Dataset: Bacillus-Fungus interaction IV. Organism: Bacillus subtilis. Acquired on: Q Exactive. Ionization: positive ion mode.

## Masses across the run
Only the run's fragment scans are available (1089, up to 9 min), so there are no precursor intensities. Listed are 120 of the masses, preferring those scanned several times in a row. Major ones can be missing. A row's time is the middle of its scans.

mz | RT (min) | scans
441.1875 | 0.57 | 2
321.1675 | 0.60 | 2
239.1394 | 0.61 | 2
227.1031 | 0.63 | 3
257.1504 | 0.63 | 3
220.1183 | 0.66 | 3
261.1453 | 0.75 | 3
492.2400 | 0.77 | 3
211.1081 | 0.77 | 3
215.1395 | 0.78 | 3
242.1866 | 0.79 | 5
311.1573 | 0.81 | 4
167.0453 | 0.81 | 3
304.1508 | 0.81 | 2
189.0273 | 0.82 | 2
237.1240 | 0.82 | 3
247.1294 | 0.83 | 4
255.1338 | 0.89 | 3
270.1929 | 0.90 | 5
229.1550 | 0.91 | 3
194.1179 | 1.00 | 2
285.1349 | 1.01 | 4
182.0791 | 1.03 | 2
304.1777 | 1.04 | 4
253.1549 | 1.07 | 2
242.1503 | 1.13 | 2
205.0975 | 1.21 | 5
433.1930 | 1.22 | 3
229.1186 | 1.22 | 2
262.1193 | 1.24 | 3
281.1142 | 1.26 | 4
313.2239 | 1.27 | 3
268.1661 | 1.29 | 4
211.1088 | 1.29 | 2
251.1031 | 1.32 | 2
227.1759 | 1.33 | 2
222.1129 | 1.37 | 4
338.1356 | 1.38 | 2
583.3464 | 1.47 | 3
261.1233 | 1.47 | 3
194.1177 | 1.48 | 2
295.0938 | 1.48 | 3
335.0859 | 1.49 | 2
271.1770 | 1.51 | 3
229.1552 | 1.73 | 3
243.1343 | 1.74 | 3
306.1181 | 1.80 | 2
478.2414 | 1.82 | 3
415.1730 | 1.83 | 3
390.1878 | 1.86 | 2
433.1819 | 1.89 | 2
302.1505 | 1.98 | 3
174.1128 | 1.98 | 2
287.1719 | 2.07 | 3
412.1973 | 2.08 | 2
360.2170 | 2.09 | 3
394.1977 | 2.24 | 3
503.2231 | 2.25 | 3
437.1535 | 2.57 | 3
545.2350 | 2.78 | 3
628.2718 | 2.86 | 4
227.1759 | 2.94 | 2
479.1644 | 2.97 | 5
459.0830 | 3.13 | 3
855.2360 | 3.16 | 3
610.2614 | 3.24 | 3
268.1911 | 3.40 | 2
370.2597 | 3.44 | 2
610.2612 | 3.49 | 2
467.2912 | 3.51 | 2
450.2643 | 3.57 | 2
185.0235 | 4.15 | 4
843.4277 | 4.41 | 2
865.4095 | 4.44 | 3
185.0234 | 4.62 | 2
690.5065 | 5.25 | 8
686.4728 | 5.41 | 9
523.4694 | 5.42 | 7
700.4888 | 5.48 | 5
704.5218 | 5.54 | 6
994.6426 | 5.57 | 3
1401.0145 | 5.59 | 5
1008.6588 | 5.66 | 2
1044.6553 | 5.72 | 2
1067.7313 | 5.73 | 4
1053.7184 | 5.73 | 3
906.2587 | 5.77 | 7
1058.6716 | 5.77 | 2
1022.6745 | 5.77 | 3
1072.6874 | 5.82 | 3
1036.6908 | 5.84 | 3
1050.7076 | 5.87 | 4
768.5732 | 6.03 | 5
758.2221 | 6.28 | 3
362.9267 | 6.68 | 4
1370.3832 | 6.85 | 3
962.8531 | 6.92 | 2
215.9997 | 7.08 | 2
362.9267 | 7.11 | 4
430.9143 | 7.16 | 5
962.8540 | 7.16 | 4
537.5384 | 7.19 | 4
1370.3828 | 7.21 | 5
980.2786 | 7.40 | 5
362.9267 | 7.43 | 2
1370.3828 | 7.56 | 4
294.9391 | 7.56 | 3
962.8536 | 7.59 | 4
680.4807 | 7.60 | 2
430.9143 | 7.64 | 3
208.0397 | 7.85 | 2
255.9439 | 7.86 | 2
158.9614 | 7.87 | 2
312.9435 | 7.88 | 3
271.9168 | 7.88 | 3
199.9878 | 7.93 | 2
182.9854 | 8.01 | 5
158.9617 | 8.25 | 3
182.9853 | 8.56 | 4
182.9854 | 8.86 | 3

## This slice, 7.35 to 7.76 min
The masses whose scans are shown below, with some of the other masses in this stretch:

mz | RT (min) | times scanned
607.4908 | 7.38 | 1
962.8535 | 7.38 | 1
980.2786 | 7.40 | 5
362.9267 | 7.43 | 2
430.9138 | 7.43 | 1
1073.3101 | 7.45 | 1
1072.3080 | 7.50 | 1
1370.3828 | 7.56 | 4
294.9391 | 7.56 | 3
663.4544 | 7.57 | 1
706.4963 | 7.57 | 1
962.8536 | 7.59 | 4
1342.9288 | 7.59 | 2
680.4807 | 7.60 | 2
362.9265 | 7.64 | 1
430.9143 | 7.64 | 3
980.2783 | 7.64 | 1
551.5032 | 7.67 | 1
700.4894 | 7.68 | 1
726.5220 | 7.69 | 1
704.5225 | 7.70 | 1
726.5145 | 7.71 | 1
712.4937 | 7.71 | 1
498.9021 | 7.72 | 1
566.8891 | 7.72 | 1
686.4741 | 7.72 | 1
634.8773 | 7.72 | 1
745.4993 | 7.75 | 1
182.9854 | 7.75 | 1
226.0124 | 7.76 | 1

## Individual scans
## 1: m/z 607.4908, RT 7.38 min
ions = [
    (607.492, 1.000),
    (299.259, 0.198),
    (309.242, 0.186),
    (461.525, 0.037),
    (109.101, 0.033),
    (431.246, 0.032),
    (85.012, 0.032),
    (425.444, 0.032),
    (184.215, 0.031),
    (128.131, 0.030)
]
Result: Ion formula probably C35H68NaO6+.
Fragment ions:
  607.492: C35H68NaO6+ (precursor)
  309.242: C19H33O3+
  299.259: C18H35O3+
  109.101: C8H13+

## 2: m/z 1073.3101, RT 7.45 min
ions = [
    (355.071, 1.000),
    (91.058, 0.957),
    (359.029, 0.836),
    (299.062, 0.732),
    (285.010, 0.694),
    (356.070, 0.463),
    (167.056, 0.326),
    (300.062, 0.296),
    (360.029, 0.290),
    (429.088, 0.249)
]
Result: Likely siloxane background ion. Confidence 0.95.

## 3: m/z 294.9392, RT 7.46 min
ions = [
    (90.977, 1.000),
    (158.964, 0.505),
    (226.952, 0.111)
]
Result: Likely salt cluster ion. Confidence 0.80.

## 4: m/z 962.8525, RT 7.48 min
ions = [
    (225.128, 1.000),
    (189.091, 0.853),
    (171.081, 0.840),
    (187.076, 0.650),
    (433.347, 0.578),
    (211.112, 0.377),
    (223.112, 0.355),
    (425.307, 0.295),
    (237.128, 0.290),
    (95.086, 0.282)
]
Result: Ion formula probably C63H112NO5+. Confidence 0.56.
Fragment ions:
  433.347: C31H45O+
  425.307: C28H41O3+
  237.128: C17H17O+
  225.128: C16H17O+
  223.112: C16H15O+
  211.112: C15H15O+
  189.091: C12H13O2+
  187.076: C12H11O2+
  171.081: C12H11O+
  95.086: C7H11+

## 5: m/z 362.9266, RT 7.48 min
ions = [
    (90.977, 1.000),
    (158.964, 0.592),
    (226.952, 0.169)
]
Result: Likely salt cluster ion. Confidence 0.94.

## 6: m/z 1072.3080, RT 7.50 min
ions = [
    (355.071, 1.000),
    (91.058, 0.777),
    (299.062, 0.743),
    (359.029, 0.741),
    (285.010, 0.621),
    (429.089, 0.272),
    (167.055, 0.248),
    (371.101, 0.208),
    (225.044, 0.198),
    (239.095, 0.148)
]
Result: Likely siloxane background ion. Confidence 0.95.

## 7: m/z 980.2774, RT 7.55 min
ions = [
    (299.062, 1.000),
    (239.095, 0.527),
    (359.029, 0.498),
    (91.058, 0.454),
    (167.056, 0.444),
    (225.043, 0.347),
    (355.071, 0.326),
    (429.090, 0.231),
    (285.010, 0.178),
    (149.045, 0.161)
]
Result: Likely siloxane background ion. Confidence 0.95.

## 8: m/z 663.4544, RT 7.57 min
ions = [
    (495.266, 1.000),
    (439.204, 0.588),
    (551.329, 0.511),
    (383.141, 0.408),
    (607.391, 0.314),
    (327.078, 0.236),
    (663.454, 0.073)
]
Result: [M+H]+, C42H63O4P, CC(C)(C)c1ccc(OP(=O)(Oc2ccc(C(C)(C)C)cc2C(C)(C)C)Oc2ccc(C(C)(C)C)cc2C(C)(C)C)c(C(C)(C)C)c1, Tris(2,4-di-tert-butylphenyl)phosphate [level 2]. (Organic acids and derivatives / Organic phosphoric acids and derivatives).
Fragment ions:
  663.454: C42H64O4P+ (precursor)
  607.391: C38H56O4P+ (loss of C4H8)
  551.329: C34H48O4P+ (loss of C8H16)
  495.266: C30H40O4P+ (loss of C12H24)
  439.204: C26H32O4P+
  383.141: C22H24O4P+

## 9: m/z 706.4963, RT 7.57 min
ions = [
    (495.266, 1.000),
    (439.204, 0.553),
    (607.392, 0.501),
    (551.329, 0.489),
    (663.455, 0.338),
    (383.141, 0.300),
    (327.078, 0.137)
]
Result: Tentative formulas, best first: C44H69NO4P+ 0.10.

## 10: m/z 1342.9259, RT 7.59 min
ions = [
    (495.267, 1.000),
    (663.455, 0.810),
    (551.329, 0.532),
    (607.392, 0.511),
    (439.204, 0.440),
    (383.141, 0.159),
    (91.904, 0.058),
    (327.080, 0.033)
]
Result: Elutes with scan 8, and together they fit one molecule, C42H63O4P, as [M+H]+ there and [2M+NH4]+ here. The ion is then C84H130NO8P2+.

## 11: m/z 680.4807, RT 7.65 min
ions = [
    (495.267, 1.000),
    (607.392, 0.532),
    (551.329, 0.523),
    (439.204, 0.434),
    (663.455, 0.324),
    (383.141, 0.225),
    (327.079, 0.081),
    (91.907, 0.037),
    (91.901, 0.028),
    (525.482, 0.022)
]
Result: Appears at about the same time as scan 8, and together they fit one molecule, C42H63O4P, as [M+H]+ there and [M+NH4]+ here. Likely Tris(2,4-di-tert-butylphenyl)phosphate, CC(C)(C)c1ccc(OP(=O)(Oc2ccc(C(C)(C)C)cc2C(C)(C)C)Oc2ccc(C(C)(C)C)cc2C(C)(C)C)c(C(C)(C)C)c1 (C42H63O4P, [M+NH4]+). Confidence 0.84. Likely class: Organic phosphoric acids and derivatives.
Ranked candidates for C42H63O4P [M+NH4]+:
  Tris(2,4-di-tert-butylphenyl)phosphate, CC(C)(C)c1ccc(OP(=O)(Oc2ccc(C(C)(C)C)cc2C(C)(C)C)Oc2ccc(C(C)(C)C)cc2C(C)(C)C)c(C(C)(C)C)c1: 84%
  none of these: 16%
Fragment ions:
  663.455: C42H64O4P+ (loss of NH3)
  607.392: C38H56O4P+ (loss of C4H11N)
  551.329: C34H48O4P+ (loss of C8H19N)
  495.267: C30H40O4P+ (loss of C12H27N)
  439.204: C26H32O4P+
  383.141: C22H24O4P+

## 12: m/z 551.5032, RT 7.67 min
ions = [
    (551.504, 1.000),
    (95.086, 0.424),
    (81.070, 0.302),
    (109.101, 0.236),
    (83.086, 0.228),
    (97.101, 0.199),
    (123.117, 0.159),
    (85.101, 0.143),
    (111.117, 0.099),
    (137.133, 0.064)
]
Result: Ion formula probably C35H67O4+. Confidence 0.70. Likely class: Glycerolipids.
Fragment ions:
  551.504: C35H67O4+ (precursor)
  137.133: C10H17+
  123.117: C9H15+
  111.117: C8H15+
  109.101: C8H13+
  97.101: C7H13+
  95.086: C7H11+
  85.101: C6H13+
  83.086: C6H11+
  81.070: C6H9+

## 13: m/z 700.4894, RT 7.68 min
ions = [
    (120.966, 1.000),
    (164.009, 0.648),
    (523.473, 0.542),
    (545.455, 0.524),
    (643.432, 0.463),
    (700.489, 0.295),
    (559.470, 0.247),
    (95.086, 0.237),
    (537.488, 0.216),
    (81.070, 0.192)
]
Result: The ion is C36H72NNaO8P+. Confidence 0.97. Likely class: Glycerophospholipids.
Fragment ions:
  700.489: C36H72NNaO8P+ (precursor)
  643.432: C33H65NaO8P+ (loss of C3H7N)
  559.470: C34H64NaO4+ (loss of C2H8NO4P)
  523.473: C33H63O4+ (loss of C3H9NNaO4P)
  164.009: C2H8NNaO4P+
  95.086: C7H11+
  81.070: C6H9+

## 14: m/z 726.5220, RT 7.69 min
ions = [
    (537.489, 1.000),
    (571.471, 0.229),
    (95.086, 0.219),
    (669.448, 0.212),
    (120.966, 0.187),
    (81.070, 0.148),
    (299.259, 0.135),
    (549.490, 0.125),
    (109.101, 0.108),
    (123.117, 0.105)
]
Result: By mass alone: 123.117 C9H15+, 109.101 C8H13+, 95.086 C7H11+, 81.070 C6H9+. Tentative formulas, best first: C46H68N3O4+ 0.09.

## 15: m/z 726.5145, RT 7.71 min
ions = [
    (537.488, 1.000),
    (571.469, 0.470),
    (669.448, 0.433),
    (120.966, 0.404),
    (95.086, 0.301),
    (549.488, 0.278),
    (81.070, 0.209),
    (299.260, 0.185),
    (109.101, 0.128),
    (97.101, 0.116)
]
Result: By mass alone: 109.101 C8H13+, 97.101 C7H13+, 95.086 C7H11+, 81.070 C6H9+.

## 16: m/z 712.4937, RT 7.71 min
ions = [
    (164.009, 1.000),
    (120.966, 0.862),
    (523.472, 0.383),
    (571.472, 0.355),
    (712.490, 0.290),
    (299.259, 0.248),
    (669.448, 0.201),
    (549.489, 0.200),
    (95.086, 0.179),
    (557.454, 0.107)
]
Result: Neutral losses: C2H8NO4P to 571.472. By mass alone: 95.086 C7H11+.

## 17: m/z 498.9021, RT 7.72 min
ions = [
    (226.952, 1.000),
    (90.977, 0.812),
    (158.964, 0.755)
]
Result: Likely salt cluster ion. Confidence 0.96.

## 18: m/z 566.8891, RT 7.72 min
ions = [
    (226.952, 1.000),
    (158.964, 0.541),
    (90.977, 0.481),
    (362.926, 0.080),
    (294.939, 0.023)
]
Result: Likely salt cluster ion. Confidence 0.80.

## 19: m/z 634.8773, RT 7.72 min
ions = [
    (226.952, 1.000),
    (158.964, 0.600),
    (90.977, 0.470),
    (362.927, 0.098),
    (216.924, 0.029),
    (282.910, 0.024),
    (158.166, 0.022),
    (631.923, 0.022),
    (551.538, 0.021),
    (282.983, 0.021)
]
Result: Likely salt cluster ion. Confidence 0.80.

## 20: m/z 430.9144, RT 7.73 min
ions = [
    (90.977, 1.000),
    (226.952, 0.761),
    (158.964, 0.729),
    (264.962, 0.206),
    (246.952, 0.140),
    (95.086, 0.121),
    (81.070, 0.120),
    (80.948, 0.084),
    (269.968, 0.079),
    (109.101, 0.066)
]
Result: Likely salt cluster ion. Confidence 0.84.

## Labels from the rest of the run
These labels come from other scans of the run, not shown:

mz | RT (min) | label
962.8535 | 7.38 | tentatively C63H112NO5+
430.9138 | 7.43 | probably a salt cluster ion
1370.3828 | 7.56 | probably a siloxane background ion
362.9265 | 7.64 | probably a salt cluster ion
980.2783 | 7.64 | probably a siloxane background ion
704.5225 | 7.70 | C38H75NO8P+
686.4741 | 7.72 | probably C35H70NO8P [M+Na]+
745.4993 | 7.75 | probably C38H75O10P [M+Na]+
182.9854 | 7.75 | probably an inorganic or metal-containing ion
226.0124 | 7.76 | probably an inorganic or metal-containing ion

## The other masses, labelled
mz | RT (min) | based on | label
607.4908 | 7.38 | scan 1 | tentatively C35H68NaO6+
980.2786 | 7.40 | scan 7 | probably a siloxane background ion
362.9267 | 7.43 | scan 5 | probably a salt cluster ion
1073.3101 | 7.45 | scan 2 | probably a siloxane background ion
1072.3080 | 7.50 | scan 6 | probably a siloxane background ion
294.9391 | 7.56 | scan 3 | probably a salt cluster ion
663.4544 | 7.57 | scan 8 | putatively Tris(2,4-di-tert-butylphenyl)phosphate, C42H63O4P [M+H]+, usually a lab contaminant
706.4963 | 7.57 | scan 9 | unlabelled
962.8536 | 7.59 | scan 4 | tentatively C63H112NO5+
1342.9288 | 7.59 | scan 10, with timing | probably [2M+NH4]+ of the molecule that gives 663.4544 (putatively Tris(2,4-di-tert-butylphenyl)phosphate), usually a lab contaminant
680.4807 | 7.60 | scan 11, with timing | probably [M+NH4]+ of the molecule that gives 663.4544 (putatively Tris(2,4-di-tert-butylphenyl)phosphate), usually a lab contaminant
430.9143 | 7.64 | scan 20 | probably a salt cluster ion
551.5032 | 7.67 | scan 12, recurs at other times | tentatively C35H67O4+ (perhaps background, or a peak's tail)
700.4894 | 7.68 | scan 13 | C36H72NNaO8P+
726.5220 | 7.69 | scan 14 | unlabelled
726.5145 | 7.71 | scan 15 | unlabelled
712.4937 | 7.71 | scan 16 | unlabelled
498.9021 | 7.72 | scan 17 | probably a salt cluster ion
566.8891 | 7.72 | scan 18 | probably a salt cluster ion
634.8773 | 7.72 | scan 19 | probably a salt cluster ion

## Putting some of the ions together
- At 7.57 min, 3 masses probably come from one molecule, putatively Tris(2,4-di-tert-butylphenyl)phosphate (C42H63O4P), usually a lab contaminant: 663.4544 [M+H]+, 680.4807 [M+NH4]+ and 1342.9288 [2M+NH4]+.